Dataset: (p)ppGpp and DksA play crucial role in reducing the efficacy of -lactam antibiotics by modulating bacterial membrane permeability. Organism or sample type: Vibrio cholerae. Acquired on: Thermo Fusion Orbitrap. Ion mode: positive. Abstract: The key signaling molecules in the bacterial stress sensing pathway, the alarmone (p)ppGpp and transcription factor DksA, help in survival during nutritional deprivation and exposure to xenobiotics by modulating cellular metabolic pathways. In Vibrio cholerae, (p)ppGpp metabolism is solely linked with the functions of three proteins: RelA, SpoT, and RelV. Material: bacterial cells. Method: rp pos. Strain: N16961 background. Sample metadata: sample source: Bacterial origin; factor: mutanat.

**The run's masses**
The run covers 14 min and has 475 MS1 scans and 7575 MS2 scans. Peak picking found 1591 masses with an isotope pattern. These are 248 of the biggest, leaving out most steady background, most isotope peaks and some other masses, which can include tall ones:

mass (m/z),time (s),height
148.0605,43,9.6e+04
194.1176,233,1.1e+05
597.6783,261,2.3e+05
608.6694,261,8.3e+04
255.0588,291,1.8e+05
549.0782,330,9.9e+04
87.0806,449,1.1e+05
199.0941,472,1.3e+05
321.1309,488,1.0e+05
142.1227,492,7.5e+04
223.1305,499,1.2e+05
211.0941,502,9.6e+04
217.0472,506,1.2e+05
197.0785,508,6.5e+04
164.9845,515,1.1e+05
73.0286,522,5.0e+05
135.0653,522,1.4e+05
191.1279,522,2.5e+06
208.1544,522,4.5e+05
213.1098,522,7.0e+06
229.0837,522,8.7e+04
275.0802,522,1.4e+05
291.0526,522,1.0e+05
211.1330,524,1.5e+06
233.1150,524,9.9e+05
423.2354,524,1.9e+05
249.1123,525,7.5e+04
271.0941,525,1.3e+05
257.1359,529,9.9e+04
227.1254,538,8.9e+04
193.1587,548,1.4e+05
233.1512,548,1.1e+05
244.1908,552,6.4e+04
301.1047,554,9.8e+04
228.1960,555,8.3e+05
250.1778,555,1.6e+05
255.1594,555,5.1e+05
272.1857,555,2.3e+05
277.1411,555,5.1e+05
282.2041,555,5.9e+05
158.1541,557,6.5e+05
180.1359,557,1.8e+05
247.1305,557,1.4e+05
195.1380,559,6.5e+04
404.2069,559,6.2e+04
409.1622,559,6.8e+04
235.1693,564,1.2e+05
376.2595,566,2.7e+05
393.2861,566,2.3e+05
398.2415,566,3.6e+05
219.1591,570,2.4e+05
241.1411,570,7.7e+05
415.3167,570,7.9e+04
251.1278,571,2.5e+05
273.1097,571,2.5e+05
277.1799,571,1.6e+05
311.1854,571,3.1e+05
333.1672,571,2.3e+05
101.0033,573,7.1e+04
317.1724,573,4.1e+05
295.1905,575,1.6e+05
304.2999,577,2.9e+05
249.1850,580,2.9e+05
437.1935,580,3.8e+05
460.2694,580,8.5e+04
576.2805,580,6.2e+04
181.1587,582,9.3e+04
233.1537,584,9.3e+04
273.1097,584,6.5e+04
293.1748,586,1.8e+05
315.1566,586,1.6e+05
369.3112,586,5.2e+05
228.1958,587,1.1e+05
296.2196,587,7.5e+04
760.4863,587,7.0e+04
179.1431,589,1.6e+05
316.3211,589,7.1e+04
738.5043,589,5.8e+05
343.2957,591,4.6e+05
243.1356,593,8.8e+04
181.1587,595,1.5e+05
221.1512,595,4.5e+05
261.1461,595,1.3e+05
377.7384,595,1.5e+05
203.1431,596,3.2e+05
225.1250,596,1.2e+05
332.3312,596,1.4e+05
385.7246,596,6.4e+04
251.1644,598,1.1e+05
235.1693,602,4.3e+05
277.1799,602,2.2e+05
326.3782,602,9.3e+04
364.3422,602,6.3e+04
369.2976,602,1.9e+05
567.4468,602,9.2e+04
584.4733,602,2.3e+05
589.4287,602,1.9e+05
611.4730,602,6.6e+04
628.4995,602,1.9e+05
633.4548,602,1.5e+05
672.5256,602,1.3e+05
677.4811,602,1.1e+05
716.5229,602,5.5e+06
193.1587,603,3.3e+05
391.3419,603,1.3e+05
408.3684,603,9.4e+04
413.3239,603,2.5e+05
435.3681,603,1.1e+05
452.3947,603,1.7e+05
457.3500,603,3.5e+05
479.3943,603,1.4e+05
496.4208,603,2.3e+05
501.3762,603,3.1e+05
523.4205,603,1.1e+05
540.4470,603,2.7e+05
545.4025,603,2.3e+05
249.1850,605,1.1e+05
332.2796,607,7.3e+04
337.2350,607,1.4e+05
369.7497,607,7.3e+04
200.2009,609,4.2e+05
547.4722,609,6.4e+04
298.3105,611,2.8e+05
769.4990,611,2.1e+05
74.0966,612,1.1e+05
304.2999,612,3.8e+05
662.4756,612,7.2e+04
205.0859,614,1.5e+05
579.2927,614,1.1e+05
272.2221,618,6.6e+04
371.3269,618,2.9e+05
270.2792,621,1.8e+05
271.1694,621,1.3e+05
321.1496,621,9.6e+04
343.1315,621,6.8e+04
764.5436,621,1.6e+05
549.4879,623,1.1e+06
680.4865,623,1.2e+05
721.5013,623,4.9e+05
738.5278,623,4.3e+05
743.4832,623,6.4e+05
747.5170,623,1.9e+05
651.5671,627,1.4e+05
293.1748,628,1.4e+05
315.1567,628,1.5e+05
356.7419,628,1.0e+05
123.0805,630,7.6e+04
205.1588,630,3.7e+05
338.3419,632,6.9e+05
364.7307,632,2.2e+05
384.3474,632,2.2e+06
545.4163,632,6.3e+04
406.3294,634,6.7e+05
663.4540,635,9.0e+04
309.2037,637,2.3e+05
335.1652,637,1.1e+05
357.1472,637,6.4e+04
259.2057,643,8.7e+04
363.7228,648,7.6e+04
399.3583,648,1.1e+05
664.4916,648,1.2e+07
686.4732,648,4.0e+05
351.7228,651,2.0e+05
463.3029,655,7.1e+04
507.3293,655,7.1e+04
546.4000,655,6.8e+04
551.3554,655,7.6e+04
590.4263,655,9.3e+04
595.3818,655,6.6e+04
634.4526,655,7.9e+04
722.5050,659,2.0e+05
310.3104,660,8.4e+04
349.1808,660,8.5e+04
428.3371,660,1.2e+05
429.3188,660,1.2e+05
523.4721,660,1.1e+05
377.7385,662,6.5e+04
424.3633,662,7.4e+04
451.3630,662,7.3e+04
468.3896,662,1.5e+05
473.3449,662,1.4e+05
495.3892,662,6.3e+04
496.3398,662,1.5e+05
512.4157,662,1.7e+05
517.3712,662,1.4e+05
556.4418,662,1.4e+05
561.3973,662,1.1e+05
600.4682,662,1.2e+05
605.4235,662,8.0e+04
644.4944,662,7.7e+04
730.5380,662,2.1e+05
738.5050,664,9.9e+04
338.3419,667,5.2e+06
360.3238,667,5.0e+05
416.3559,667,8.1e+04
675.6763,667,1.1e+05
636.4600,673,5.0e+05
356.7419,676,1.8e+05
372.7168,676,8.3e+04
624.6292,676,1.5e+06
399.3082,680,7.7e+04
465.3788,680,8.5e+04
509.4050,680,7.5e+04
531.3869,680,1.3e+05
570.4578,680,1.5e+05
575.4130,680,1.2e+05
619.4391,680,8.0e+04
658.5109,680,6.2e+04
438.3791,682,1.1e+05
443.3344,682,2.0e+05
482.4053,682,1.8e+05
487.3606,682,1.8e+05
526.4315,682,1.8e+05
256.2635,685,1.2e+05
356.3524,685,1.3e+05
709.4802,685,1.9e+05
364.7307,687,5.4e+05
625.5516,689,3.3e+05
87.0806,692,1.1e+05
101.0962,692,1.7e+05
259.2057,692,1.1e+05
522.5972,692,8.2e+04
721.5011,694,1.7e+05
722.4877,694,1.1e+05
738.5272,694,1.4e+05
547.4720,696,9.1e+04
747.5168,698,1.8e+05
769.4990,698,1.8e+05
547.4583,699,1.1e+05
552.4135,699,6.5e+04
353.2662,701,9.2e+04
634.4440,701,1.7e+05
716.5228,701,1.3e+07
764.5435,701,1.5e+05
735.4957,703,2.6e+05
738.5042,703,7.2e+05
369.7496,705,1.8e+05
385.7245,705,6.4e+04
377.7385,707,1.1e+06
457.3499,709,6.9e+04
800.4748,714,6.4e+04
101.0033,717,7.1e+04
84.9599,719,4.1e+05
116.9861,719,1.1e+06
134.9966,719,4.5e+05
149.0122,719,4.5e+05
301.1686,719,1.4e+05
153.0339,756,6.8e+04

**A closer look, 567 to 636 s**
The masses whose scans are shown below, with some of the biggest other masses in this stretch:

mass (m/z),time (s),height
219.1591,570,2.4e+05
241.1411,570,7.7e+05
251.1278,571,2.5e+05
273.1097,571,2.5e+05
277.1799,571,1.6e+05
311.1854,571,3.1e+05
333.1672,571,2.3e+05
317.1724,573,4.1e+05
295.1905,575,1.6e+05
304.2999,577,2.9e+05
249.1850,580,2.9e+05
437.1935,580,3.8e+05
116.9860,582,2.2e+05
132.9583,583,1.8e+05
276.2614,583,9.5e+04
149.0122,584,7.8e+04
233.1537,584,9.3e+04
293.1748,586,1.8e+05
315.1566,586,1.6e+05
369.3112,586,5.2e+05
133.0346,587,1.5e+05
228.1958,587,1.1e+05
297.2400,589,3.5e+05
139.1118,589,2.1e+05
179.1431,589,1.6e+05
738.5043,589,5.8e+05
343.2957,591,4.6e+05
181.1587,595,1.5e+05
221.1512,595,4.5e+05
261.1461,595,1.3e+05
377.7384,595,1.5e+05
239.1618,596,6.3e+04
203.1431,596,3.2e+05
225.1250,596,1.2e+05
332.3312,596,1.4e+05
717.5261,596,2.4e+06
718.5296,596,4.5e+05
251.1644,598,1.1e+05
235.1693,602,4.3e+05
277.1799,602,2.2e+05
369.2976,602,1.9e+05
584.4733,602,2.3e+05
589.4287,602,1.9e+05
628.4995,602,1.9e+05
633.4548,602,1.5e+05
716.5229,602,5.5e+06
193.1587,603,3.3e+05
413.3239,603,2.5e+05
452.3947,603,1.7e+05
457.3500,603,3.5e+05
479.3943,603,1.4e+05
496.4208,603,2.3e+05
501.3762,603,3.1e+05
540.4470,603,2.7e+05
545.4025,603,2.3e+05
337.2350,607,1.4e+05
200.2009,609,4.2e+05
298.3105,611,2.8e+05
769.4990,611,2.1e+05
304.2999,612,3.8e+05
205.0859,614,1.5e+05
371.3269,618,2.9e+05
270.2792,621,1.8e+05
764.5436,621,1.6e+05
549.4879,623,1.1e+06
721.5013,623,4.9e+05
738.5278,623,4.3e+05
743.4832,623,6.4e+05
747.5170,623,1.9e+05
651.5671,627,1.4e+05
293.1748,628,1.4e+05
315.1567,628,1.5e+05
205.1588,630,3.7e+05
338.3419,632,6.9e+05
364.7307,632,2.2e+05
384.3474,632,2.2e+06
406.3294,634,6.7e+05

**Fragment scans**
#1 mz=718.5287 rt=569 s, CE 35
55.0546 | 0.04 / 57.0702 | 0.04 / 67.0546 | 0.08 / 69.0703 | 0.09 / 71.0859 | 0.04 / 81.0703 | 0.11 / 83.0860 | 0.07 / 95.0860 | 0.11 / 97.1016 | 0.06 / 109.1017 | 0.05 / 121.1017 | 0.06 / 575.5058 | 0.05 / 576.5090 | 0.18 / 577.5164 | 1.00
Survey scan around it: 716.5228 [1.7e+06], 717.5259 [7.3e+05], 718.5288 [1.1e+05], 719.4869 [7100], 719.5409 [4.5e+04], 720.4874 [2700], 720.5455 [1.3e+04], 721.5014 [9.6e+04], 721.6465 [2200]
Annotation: Fragments with one fitting formula: 121.1017 C9H13+, 97.1016 C7H13+, 95.0860 C7H11+, 83.0860 C6H11+, 81.0703 C6H9+, 69.0703 C5H9+, 67.0546 C5H7+. Formula: undetermined. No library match.

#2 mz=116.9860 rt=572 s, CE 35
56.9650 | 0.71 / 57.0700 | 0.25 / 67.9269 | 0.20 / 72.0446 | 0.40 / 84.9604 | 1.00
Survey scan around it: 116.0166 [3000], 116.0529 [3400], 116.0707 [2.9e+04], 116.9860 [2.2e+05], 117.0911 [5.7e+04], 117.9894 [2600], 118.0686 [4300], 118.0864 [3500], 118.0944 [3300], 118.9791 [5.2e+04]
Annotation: Reads as inorganic or metal-containing ion.

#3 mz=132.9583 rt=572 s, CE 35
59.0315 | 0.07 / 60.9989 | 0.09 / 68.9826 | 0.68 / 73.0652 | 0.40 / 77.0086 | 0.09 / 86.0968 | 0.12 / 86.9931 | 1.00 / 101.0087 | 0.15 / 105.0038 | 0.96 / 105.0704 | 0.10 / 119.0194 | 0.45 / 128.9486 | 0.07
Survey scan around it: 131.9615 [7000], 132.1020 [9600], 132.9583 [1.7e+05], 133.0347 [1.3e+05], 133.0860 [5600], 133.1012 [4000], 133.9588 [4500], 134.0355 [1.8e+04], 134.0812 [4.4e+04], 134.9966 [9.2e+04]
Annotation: Formula: undetermined. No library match.

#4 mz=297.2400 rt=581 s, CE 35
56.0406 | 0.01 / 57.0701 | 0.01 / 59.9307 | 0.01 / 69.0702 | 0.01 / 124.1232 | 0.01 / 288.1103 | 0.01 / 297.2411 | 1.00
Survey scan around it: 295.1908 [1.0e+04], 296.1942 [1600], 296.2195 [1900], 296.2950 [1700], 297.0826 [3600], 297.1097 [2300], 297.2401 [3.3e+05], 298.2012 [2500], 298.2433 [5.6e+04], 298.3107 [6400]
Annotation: The ion is C16H34NaO3+. Another ion of the same compound would help confirm this.

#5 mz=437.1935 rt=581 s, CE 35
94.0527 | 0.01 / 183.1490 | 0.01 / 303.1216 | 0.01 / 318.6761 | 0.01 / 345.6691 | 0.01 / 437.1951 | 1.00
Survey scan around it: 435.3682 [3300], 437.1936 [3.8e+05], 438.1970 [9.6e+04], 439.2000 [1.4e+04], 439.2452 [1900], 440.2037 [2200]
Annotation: Ion formula probably C24H30NaO6+. A better scan would help confirm this.

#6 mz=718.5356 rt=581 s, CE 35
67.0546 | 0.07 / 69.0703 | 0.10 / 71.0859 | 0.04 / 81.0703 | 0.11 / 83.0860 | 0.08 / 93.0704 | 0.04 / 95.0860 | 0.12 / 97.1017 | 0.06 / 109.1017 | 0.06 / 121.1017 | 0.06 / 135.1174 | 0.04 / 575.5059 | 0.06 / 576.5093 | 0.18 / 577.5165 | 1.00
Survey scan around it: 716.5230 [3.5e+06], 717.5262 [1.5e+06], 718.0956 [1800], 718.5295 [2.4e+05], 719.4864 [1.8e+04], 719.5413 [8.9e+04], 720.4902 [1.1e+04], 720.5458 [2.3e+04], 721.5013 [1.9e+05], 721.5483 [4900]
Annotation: The ion is C39H77NO8P+.

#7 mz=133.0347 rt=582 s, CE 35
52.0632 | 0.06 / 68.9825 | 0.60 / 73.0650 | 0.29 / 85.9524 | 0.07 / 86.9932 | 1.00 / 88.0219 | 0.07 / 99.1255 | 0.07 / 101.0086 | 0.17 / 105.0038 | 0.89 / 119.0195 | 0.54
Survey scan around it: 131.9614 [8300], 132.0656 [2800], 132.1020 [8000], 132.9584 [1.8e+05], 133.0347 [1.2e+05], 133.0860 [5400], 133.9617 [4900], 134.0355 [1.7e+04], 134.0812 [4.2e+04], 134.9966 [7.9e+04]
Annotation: Reads as magnesium adduct ion (MgC3H9O4+). The spectrum may be mixed.

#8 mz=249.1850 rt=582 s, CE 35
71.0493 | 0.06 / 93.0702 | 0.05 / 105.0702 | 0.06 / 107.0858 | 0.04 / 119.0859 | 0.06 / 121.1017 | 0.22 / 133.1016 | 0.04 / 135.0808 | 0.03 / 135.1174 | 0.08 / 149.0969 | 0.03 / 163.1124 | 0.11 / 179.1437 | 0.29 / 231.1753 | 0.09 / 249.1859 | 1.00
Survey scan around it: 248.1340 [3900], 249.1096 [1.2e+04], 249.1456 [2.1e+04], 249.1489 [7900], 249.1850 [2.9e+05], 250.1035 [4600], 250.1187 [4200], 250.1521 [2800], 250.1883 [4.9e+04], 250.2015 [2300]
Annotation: The ion is C16H25O2+.
Peak formulas, by exact mass: m/z 71.0493 C4H7O+ | m/z 93.0702 C7H9+ | m/z 105.0702 C8H9+ | m/z 107.0858 C8H11+ | m/z 119.0859 C9H11+ | m/z 121.1017 C9H13+ | m/z 133.1016 C10H13+ | m/z 135.0808 C9H11O+ | m/z 135.1174 C10H15+ | m/z 149.0969 C10H13O+ | m/z 163.1124 C11H15O+ | m/z 179.1437 C12H19O+ | m/z 231.1753 C16H23O+ | m/z 249.1859 C16H25O2+ (precursor)

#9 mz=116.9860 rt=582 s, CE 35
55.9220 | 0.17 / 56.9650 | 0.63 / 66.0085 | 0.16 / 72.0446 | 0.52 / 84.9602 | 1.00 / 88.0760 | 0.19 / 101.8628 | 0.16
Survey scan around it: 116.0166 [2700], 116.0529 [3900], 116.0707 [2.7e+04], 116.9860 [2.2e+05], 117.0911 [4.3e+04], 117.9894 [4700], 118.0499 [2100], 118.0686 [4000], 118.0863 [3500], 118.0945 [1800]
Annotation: Reads as inorganic or metal-containing ion. A better scan would help confirm this.

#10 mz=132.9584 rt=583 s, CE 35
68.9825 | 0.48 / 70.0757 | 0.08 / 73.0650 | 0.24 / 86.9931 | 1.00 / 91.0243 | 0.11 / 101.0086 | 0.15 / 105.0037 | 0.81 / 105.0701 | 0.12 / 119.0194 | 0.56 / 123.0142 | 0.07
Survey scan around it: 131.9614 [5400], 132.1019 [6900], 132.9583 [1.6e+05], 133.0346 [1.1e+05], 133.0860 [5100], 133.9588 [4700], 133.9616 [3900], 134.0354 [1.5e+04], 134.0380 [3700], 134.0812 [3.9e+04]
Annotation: Formula: undetermined. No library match.

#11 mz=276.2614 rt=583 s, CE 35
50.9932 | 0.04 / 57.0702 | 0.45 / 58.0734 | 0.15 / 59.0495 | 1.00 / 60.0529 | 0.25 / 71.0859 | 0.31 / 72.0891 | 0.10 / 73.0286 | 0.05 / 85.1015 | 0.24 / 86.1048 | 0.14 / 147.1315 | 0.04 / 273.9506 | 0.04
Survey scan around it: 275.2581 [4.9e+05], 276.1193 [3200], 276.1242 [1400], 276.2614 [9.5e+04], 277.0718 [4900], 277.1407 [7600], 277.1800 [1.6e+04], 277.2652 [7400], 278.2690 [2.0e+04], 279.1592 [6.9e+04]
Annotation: C16H35O3+; most likely C16H34O3 as [M+H]+. No structure assigned. The selected precursor is its M+1 isotope peak.

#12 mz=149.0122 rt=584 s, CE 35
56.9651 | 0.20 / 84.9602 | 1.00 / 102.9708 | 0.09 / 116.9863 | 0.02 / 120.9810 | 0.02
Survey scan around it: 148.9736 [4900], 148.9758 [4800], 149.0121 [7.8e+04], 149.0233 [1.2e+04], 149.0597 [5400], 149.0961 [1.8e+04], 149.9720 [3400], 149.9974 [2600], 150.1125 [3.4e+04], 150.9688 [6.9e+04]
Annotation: Reads as calcium adduct ion (CaC3H9O4+).

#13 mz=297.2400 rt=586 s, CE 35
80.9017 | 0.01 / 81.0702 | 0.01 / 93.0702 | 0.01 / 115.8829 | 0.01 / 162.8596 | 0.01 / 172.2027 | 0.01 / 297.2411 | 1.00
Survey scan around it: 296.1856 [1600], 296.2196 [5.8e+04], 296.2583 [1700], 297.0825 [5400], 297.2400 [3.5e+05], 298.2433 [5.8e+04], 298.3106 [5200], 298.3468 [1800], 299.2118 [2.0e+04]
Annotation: The ion is C16H34NaO3+. Another ion of the same compound would help confirm this.

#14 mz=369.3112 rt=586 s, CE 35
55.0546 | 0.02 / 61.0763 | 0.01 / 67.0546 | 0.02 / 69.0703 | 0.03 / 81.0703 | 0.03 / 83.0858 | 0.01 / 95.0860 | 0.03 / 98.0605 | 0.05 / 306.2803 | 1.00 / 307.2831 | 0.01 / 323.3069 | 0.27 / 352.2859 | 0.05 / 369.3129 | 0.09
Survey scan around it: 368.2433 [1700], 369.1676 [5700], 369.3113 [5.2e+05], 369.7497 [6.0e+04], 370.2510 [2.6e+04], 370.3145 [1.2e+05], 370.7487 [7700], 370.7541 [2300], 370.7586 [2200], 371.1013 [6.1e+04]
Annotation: C21H41N2O3+; most likely C21H40N2O3 as [M+H]+. No structure assigned.
Peak formulas, by exact mass: m/z 98.0605 C5H8NO+ | m/z 306.2803 C20H36NO+ | m/z 323.3069 C20H39N2O+ | m/z 352.2859 C21H38NO3+ | m/z 369.3129 C21H41N2O3+ (precursor)

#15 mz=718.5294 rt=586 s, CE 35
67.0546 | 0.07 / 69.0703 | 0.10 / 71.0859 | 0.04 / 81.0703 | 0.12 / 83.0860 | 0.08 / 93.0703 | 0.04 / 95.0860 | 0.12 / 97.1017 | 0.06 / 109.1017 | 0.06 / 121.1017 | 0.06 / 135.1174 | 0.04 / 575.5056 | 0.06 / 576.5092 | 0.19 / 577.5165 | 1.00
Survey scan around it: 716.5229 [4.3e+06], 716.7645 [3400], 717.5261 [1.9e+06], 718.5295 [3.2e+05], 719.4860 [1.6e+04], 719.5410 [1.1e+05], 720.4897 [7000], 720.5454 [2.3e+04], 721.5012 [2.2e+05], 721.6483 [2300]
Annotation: Fragments with one fitting formula: 121.1017 C9H13+, 109.1017 C8H13+, 97.1017 C7H13+, 95.0860 C7H11+, 83.0860 C6H11+, 81.0703 C6H9+, 69.0703 C5H9+, 67.0546 C5H7+. Formula: undetermined. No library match.

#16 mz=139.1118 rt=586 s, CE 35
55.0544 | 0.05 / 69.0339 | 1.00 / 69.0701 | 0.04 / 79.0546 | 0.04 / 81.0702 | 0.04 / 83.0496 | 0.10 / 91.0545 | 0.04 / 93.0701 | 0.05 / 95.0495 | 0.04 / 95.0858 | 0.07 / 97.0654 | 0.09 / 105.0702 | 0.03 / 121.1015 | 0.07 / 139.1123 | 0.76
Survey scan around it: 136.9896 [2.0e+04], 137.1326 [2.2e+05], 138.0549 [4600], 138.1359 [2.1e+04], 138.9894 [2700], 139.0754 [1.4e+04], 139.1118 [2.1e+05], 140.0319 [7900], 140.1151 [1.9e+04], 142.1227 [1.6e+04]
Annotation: [M+H]+, C9H14O, CC1=CC(=O)CC(C)(C)C1, Isophorone [level 2]. Compound class: Organic oxygen compounds > Organooxygen compounds.
Peak formulas, by exact mass: m/z 69.0339 C4H5O+ | m/z 79.0546 C6H7+ | m/z 81.0702 C6H9+ | m/z 83.0496 C5H7O+ | m/z 91.0545 C7H7+ | m/z 93.0701 C7H9+ | m/z 95.0858 C7H11+ | m/z 97.0654 C6H9O+ | m/z 105.0702 C8H9+ | m/z 121.1015 C9H13+ | m/z 139.1123 C9H15O+ (precursor)

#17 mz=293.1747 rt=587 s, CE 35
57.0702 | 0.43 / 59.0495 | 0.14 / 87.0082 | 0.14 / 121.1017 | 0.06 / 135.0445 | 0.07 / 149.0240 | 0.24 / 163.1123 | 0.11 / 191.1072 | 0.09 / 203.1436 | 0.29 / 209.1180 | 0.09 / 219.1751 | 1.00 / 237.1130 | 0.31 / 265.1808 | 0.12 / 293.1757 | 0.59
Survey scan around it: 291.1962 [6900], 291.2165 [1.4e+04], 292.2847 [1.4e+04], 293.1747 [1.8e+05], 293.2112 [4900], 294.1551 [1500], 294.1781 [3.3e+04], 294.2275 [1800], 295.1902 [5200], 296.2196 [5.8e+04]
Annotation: C17H25O4+; most likely C17H24O4 as [M+H]+. No structure assigned.
Peak formulas, by exact mass: m/z 57.0702 C4H9+ | m/z 59.0495 C3H7O+ | m/z 87.0082 C3H3O3+ | m/z 121.1017 C9H13+ | m/z 135.0445 C8H7O2+ | m/z 149.0240 C8H5O3+ | m/z 163.1123 C11H15O+ | m/z 191.1072 C12H15O2+ | m/z 203.1436 C14H19O+ | m/z 209.1180 C12H17O3+ | m/z 219.1751 C15H23O+ | m/z 237.1130 C13H17O4+ | m/z 265.1808 C16H25O3+ | m/z 293.1757 C17H25O4+ (precursor)

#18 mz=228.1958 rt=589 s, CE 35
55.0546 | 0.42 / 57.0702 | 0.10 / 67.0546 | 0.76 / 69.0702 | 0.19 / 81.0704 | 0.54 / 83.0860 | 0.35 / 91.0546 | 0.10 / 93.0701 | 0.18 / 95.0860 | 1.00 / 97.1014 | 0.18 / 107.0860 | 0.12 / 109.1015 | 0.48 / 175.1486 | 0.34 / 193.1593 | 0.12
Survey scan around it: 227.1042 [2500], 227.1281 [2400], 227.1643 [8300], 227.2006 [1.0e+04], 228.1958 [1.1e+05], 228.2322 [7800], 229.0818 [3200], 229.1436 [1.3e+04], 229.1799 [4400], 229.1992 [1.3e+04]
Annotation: The ion is C13H26NO2+.
Peak formulas, by exact mass: m/z 55.0546 C4H7+ | m/z 57.0702 C4H9+ | m/z 67.0546 C5H7+ | m/z 69.0702 C5H9+ | m/z 81.0704 C6H9+ | m/z 83.0860 C6H11+ | m/z 91.0546 C7H7+ | m/z 93.0701 C7H9+ | m/z 95.0860 C7H11+ | m/z 97.1014 C7H13+ | m/z 107.0860 C8H11+ | m/z 109.1015 C8H13+ | m/z 175.1486 C13H19+ | m/z 193.1593 C13H21O+

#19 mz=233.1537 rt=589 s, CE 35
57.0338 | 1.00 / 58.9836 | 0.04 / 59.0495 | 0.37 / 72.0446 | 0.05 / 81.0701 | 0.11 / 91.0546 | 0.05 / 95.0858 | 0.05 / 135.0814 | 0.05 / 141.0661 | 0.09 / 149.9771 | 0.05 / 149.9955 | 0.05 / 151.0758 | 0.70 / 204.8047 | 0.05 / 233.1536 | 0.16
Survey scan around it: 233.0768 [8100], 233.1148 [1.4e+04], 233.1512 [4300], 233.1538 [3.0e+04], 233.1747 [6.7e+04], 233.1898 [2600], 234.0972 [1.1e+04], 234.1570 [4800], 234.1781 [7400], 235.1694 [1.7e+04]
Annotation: The ion is C15H21O2+.
Peak formulas, by exact mass: m/z 57.0338 C3H5O+ | m/z 59.0495 C3H7O+ | m/z 81.0701 C6H9+ | m/z 91.0546 C7H7+ | m/z 95.0858 C7H11+ | m/z 135.0814 C9H11O+ | m/z 151.0758 C9H11O2+ | m/z 233.1536 C15H21O2+ (precursor)

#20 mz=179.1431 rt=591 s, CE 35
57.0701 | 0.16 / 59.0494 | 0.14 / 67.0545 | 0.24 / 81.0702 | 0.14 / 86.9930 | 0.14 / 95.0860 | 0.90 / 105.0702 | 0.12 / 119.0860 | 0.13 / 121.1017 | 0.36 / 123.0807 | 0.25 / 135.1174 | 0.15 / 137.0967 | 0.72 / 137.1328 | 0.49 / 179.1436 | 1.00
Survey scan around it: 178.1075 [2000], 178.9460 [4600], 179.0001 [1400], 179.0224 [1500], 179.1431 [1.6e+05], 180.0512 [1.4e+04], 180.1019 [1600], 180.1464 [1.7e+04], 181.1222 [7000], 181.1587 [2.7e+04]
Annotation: C12H19O+; most likely C12H18O as [M+H]+. No structure assigned.
Peak formulas, by exact mass: m/z 57.0701 C4H9+ | m/z 59.0494 C3H7O+ | m/z 67.0545 C5H7+ | m/z 81.0702 C6H9+ | m/z 95.0860 C7H11+ | m/z 105.0702 C8H9+ | m/z 119.0860 C9H11+ | m/z 121.1017 C9H13+ | m/z 123.0807 C8H11O+ | m/z 135.1174 C10H15+ | m/z 137.0967 C9H13O+ | m/z 137.1328 C10H17+ | m/z 179.1436 C12H19O+ (precursor)

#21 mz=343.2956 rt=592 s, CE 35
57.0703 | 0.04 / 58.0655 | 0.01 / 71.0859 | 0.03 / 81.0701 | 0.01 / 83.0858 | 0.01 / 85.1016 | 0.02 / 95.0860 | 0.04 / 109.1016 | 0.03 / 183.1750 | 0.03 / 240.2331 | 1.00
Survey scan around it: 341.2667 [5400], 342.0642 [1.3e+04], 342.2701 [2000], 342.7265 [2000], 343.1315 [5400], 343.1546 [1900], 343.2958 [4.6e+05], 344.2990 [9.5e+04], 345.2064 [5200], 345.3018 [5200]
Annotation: C19H38N2O3, seen as [M+H]+. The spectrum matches Lauramidopropyl betaine, CCCCCCCCCCCC(=O)NCCC[N+](C)(C)CC(=O)[O-] (MSI level 2). The spectrum does not place double bonds or branches. Compound class: Carboxylic acids and derivatives.
Peak formulas, by exact mass: m/z 57.0703 C4H9+ | m/z 58.0655 C3H8N+ | m/z 71.0859 C5H11+ | m/z 81.0701 C6H9+ | m/z 83.0858 C6H11+ | m/z 85.1016 C6H13+ | m/z 95.0860 C7H11+ | m/z 109.1016 C8H13+ | m/z 183.1750 C12H23O+ | m/z 240.2331 C15H30NO+

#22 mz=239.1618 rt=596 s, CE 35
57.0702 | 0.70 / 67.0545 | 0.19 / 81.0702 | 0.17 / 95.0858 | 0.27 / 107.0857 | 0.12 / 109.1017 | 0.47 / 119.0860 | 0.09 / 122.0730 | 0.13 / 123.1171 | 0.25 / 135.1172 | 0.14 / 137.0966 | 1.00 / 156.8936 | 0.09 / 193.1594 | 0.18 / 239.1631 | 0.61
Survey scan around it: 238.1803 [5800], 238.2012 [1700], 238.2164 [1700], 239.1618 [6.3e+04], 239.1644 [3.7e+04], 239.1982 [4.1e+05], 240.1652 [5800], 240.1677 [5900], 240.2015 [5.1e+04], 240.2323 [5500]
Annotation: Fragments with one fitting formula: 57.0702 C4H9+. Formula: undetermined. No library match. The spectrum may be mixed.

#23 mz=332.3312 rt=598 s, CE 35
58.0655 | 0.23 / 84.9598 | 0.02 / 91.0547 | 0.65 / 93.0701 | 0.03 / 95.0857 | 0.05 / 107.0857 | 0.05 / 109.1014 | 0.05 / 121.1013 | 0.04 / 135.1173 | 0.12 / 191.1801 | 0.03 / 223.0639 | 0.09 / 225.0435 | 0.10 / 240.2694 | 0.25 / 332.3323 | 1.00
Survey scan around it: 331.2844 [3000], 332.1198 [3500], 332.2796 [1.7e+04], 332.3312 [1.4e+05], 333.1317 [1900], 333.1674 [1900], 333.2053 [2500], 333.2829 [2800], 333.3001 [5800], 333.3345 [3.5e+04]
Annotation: [M]+ of C23H42N: Benzyl-dimethyl-tetradecylammonium, CCCCCCCCCCCCCC[N+](C)(C)Cc1ccccc1, or an isomer much like it. Class: Benzene and substituted derivatives.
Peak formulas, by exact mass: m/z 58.0655 C3H8N+ | m/z 91.0547 C7H7+ | m/z 95.0857 C7H11+ | m/z 107.0857 C8H11+ | m/z 109.1014 C8H13+ | m/z 121.1013 C9H13+ | m/z 135.1173 C10H15+ | m/z 191.1801 C14H23+ | m/z 240.2694 C16H34N+ | m/z 332.3323 C23H42N+ (precursor)

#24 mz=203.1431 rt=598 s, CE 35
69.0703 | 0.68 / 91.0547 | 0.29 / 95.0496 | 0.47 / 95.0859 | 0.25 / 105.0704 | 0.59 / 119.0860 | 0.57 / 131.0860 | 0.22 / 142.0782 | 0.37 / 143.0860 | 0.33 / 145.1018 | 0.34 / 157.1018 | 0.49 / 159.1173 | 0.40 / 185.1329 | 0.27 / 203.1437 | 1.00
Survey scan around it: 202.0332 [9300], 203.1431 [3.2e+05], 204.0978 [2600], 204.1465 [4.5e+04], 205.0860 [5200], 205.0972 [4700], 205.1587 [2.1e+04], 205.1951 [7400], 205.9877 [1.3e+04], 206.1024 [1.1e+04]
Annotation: The ion is C14H19O+.
Peak formulas, by exact mass: m/z 69.0703 C5H9+ | m/z 91.0547 C7H7+ | m/z 95.0496 C6H7O+ | m/z 95.0859 C7H11+ | m/z 105.0704 C8H9+ | m/z 119.0860 C9H11+ | m/z 131.0860 C10H11+ | m/z 142.0782 C11H10+• | m/z 143.0860 C11H11+ | m/z 145.1018 C11H13+ | m/z 157.1018 C12H13+ | m/z 159.1173 C12H15+ | m/z 185.1329 C14H17+ | m/z 203.1437 C14H19O+ (precursor)

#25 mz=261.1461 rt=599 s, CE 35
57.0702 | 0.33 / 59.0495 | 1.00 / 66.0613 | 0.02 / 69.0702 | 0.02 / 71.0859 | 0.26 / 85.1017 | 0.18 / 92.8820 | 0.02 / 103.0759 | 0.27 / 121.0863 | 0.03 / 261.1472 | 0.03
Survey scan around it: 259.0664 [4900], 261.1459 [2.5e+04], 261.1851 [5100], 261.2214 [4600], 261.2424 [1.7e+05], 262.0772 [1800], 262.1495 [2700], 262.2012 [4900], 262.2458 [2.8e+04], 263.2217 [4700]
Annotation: Ion formula probably C14H22NaO3+. Another ion of the same compound would help confirm this. The spectrum may be mixed.
Peak formulas, by exact mass: m/z 57.0702 C4H9+ | m/z 59.0495 C3H7O+ | m/z 71.0859 C5H11+ | m/z 85.1017 C6H13+ | m/z 103.0759 C5H11O2+ | m/z 261.1472 C14H22NaO3+ (precursor)

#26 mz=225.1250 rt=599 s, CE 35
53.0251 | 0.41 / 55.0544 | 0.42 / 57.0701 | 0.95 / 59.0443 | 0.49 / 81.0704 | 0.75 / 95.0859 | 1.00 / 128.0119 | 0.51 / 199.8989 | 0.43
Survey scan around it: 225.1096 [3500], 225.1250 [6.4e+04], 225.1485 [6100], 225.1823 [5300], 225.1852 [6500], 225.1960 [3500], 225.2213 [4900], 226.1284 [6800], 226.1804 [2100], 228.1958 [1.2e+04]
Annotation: The ion is C14H18NaO+. Another ion of the same compound would help confirm this.
Peak formulas, by exact mass: m/z 55.0544 C4H7+ | m/z 57.0701 C4H9+ | m/z 81.0704 C6H9+ | m/z 95.0859 C7H11+

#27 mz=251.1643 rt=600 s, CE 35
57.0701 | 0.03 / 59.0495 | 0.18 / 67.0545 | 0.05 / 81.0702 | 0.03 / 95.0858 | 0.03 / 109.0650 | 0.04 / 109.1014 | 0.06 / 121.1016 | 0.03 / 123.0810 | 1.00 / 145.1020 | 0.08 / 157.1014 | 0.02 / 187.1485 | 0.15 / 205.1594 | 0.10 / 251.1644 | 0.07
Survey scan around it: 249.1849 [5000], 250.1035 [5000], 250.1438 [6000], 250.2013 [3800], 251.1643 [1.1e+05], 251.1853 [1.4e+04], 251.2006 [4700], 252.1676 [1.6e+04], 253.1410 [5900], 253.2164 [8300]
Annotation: The ion is C15H23O3+.
Peak formulas, by exact mass: m/z 59.0495 C3H7O+ | m/z 67.0545 C5H7+ | m/z 109.0650 C7H9O+ | m/z 109.1014 C8H13+ | m/z 123.0810 C8H11O+ | m/z 145.1020 C11H13+ | m/z 187.1485 C14H19+ | m/z 205.1594 C14H21O+ | m/z 251.1644 C15H23O3+ (precursor)

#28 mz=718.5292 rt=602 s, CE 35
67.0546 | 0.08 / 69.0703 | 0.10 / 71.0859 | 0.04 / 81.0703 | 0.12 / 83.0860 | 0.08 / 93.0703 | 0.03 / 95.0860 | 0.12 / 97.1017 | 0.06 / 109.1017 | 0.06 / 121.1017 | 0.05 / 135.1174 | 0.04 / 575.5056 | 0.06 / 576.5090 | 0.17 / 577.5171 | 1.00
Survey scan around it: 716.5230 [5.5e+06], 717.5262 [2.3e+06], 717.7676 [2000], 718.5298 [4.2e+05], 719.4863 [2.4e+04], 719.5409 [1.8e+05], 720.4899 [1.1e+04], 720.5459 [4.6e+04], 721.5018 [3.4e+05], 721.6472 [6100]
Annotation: Fragments with one fitting formula: 121.1017 C9H13+, 109.1017 C8H13+, 97.1017 C7H13+, 95.0860 C7H11+, 83.0860 C6H11+, 81.0703 C6H9+, 69.0703 C5H9+, 67.0546 C5H7+. Formula: undetermined. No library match.

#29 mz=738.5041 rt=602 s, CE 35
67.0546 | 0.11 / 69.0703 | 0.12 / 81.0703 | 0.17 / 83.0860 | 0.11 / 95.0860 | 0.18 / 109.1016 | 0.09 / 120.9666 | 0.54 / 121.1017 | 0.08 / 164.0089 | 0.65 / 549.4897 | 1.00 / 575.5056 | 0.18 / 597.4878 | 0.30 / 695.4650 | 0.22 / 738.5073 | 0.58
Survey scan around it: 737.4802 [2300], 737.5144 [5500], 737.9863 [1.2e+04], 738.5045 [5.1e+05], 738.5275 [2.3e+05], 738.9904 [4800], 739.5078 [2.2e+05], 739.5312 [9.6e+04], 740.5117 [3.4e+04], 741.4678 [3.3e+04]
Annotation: C39H74NNaO8P+; most likely C39H74NO8P as [M+Na]+. No structure assigned. Class: Glycerophospholipids.
Peak formulas, by exact mass: m/z 67.0546 C5H7+ | m/z 69.0703 C5H9+ | m/z 81.0703 C6H9+ | m/z 83.0860 C6H11+ | m/z 95.0860 C7H11+ | m/z 109.1016 C8H13+ | m/z 121.1017 C9H13+ | m/z 164.0089 C2H8NNaO4P+ | m/z 549.4897 C35H65O4+ | m/z 575.5056 C37H67O4+ | m/z 597.4878 C37H66NaO4+ | m/z 695.4650 C37H69NaO8P+ | m/z 738.5073 C39H74NNaO8P+ (precursor)

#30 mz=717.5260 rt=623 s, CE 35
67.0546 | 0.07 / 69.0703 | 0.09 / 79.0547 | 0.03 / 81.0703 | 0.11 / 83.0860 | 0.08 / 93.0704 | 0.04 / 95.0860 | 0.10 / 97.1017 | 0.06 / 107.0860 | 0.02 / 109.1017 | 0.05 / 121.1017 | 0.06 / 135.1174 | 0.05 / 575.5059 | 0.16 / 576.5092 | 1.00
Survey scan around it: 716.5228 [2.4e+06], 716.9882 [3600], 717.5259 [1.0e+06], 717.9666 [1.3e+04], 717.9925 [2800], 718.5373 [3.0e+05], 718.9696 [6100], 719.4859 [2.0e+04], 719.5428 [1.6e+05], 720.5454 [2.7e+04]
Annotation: The ion is C39H75NO8P+. The selected precursor is its M+1 isotope peak.

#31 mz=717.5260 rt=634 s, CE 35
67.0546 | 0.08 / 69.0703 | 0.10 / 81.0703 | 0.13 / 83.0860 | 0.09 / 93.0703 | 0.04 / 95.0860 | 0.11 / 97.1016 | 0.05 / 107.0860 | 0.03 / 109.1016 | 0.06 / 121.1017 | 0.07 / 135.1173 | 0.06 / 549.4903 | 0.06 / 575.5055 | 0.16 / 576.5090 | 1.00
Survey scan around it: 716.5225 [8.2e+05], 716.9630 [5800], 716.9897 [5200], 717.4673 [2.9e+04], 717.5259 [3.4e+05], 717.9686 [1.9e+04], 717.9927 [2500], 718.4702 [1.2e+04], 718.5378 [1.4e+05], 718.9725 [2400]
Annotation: The ion is C39H75NO8P+. The selected precursor is its M+1 isotope peak.

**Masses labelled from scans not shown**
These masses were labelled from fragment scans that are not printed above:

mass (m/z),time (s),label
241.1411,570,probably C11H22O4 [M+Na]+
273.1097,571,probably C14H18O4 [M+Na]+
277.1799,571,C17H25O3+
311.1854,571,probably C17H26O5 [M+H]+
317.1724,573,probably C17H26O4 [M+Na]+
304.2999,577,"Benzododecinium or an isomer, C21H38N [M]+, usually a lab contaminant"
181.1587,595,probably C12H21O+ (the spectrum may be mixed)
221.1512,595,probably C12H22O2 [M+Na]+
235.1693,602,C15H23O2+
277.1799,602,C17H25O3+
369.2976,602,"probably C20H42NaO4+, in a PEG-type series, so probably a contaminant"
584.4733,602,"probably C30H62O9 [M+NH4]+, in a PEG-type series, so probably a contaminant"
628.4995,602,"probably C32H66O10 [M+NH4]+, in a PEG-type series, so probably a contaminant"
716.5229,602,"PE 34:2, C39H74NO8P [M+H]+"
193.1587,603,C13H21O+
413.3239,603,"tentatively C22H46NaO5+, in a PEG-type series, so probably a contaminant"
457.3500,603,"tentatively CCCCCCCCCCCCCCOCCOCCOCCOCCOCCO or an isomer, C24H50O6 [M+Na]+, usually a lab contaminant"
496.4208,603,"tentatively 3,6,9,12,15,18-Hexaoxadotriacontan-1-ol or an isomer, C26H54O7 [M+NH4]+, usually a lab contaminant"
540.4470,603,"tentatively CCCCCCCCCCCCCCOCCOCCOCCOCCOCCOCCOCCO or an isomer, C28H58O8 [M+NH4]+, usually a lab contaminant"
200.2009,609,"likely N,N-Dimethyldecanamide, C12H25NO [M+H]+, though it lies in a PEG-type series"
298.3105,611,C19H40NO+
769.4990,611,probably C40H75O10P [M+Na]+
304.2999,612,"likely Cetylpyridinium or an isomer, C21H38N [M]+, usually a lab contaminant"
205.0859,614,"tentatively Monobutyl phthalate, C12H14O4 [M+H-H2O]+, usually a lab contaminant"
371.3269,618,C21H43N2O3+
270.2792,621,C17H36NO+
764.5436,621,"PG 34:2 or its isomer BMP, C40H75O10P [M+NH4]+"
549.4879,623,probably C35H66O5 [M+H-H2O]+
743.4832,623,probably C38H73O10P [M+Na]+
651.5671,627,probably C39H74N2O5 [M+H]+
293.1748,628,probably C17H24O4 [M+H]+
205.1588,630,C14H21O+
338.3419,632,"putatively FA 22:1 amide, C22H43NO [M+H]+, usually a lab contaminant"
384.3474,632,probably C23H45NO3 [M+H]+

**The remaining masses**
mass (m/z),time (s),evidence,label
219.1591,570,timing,probably [M+H]+ of the molecule that gives 241.1411 (C11H22O4)
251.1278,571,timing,probably [M+H]+ of the molecule that gives 273.1097 (C14H18O4)
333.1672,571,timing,probably [M+Na]+ of the molecule that gives 311.1854 (C17H26O5)
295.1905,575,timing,probably [M+H]+ of the molecule that gives 317.1724 (C17H26O4)
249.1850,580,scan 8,C16H25O2+
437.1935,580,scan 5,tentatively C24H30NaO6+
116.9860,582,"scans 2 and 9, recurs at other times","probably an inorganic or metal-containing ion (perhaps background, or a peak's tail)"
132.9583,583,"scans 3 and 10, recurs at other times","unlabelled (perhaps background, or a peak's tail)"
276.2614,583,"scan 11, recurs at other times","perhaps an isotope peak of C16H35O3+ (perhaps background, or a peak's tail)"
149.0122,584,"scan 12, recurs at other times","probably a calcium adduct ion (perhaps background, or a peak's tail)"
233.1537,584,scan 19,C15H21O2+
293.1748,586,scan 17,probably C17H24O4 [M+H]+
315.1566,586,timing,probably [M+Na]+ of the molecule that gives 293.1748 (C17H24O4)
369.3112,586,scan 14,probably C21H40N2O3 [M+H]+
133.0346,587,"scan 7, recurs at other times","probably a magnesium adduct ion (perhaps background, or a peak's tail)"
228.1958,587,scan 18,C13H26NO2+
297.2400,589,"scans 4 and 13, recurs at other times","probably C16H34NaO3+ (perhaps background, or a peak's tail)"
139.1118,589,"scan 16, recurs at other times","putatively Isophorone, C9H14O [M+H]+ (perhaps background, or a peak's tail)"
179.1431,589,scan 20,probably C12H18O [M+H]+
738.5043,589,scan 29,probably C39H74NO8P [M+Na]+
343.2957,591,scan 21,"putatively Lauramidopropyl betaine or an isomer, C19H38N2O3 [M+H]+, usually a lab contaminant"
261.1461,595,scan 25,tentatively C14H22NaO3+ (the spectrum may be mixed)
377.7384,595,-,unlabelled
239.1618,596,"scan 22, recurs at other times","unlabelled (perhaps background, or a peak's tail)"
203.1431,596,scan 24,C14H19O+
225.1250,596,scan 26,probably C14H18NaO+
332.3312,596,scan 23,"Benzyl-dimethyl-tetradecylammonium or an isomer, C23H42N [M]+, usually a lab contaminant"
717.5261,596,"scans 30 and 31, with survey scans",probably an isotope peak of 716.5229
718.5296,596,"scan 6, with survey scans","probably an isotope peak of 716.5229, and not the ion that its scan alone suggests"
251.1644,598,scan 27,C15H23O3+
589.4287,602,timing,"probably [M+Na]+ of the molecule that gives 584.4733 (C30H62O9), in a PEG-type series, so probably a contaminant"
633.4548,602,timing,"probably [M+Na]+ of the molecule that gives 628.4995 (C32H66O10), in a PEG-type series, so probably a contaminant"
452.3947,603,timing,"probably [M+NH4]+ of the molecule that gives 457.3500 (tentatively CCCCCCCCCCCCCCOCCOCCOCCOCCOCCO or an isomer), usually a lab contaminant"
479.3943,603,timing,"probably [M+H]+ of the molecule that gives 496.4208 (tentatively 3,6,9,12,15,18-Hexaoxadotriacontan-1-ol or an isomer), usually a lab contaminant"
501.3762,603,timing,"probably [M+Na]+ of the molecule that gives 496.4208 (tentatively 3,6,9,12,15,18-Hexaoxadotriacontan-1-ol or an isomer), usually a lab contaminant"
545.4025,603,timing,"probably [M+Na]+ of the molecule that gives 540.4470 (tentatively CCCCCCCCCCCCCCOCCOCCOCCOCCOCCOCCOCCO or an isomer), usually a lab contaminant"
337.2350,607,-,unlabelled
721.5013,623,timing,probably [M+H]+ of the molecule that gives 743.4832 (C38H73O10P)
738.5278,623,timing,probably [M+NH4]+ of the molecule that gives 743.4832 (C38H73O10P)
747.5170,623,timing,probably [M+H]+ of the molecule that gives 764.5436 (PG 34:2 or its isomer BMP)
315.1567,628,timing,probably [M+Na]+ of the molecule that gives 293.1748 (C17H24O4)
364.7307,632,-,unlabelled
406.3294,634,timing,probably [M+Na]+ of the molecule that gives 384.3474 (C23H45NO3)

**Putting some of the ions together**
- At 570 s, 2 masses probably come from one molecule, C11H22O4: 241.1411 [M+Na]+ and 219.1591 [M+H]+.
- At 571 s, 2 masses probably come from one molecule, C17H26O5: 311.1854 [M+H]+ and 333.1672 [M+Na]+.
- At 571 s, 2 masses probably come from one molecule, C14H18O4: 273.1097 [M+Na]+ and 251.1278 [M+H]+.
- At 573 s, 2 masses probably come from one molecule, C17H26O4: 317.1724 [M+Na]+ and 295.1905 [M+H]+.
- At 586 s, 2 masses probably come from one molecule, C17H24O4: 293.1748 [M+H]+ and 315.1566 [M+Na]+.
- At 602 s, 2 masses probably come from one molecule, C30H62O9, in a PEG-type series, so probably a contaminant: 584.4733 [M+NH4]+ and 589.4287 [M+Na]+.
- At 602 s, 2 masses probably come from one molecule, C32H66O10, in a PEG-type series, so probably a contaminant: 628.4995 [M+NH4]+ and 633.4548 [M+Na]+.
- At 603 s, 2 masses probably come from one molecule, tentatively CCCCCCCCCCCCCCOCCOCCOCCOCCOCCO or an isomer (C24H50O6), usually a lab contaminant: 457.3500 [M+Na]+ and 452.3947 [M+NH4]+.
- At 603 s, 2 masses probably come from one molecule, tentatively CCCCCCCCCCCCCCOCCOCCOCCOCCOCCOCCOCCO or an isomer (C28H58O8), usually a lab contaminant: 540.4470 [M+NH4]+ and 545.4025 [M+Na]+.
- At 603 s, 3 masses probably come from one molecule, tentatively 3,6,9,12,15,18-Hexaoxadotriacontan-1-ol or an isomer (C26H54O7), usually a lab contaminant: 496.4208 [M+NH4]+, 479.3943 [M+H]+ and 501.3762 [M+Na]+.
- At 621 s, 2 masses probably come from one molecule, PG 34:2 or its isomer BMP (C40H75O10P): 764.5436 [M+NH4]+ and 747.5170 [M+H]+.
- At 623 s, 3 masses probably come from one molecule, C38H73O10P: 743.4832 [M+Na]+, 721.5013 [M+H]+ and 738.5278 [M+NH4]+.
- At 628 s, 2 masses probably come from one molecule, C17H24O4: 293.1748 [M+H]+ and 315.1567 [M+Na]+.
- At 632 s, 2 masses probably come from one molecule, C23H45NO3: 384.3474 [M+H]+ and 406.3294 [M+Na]+.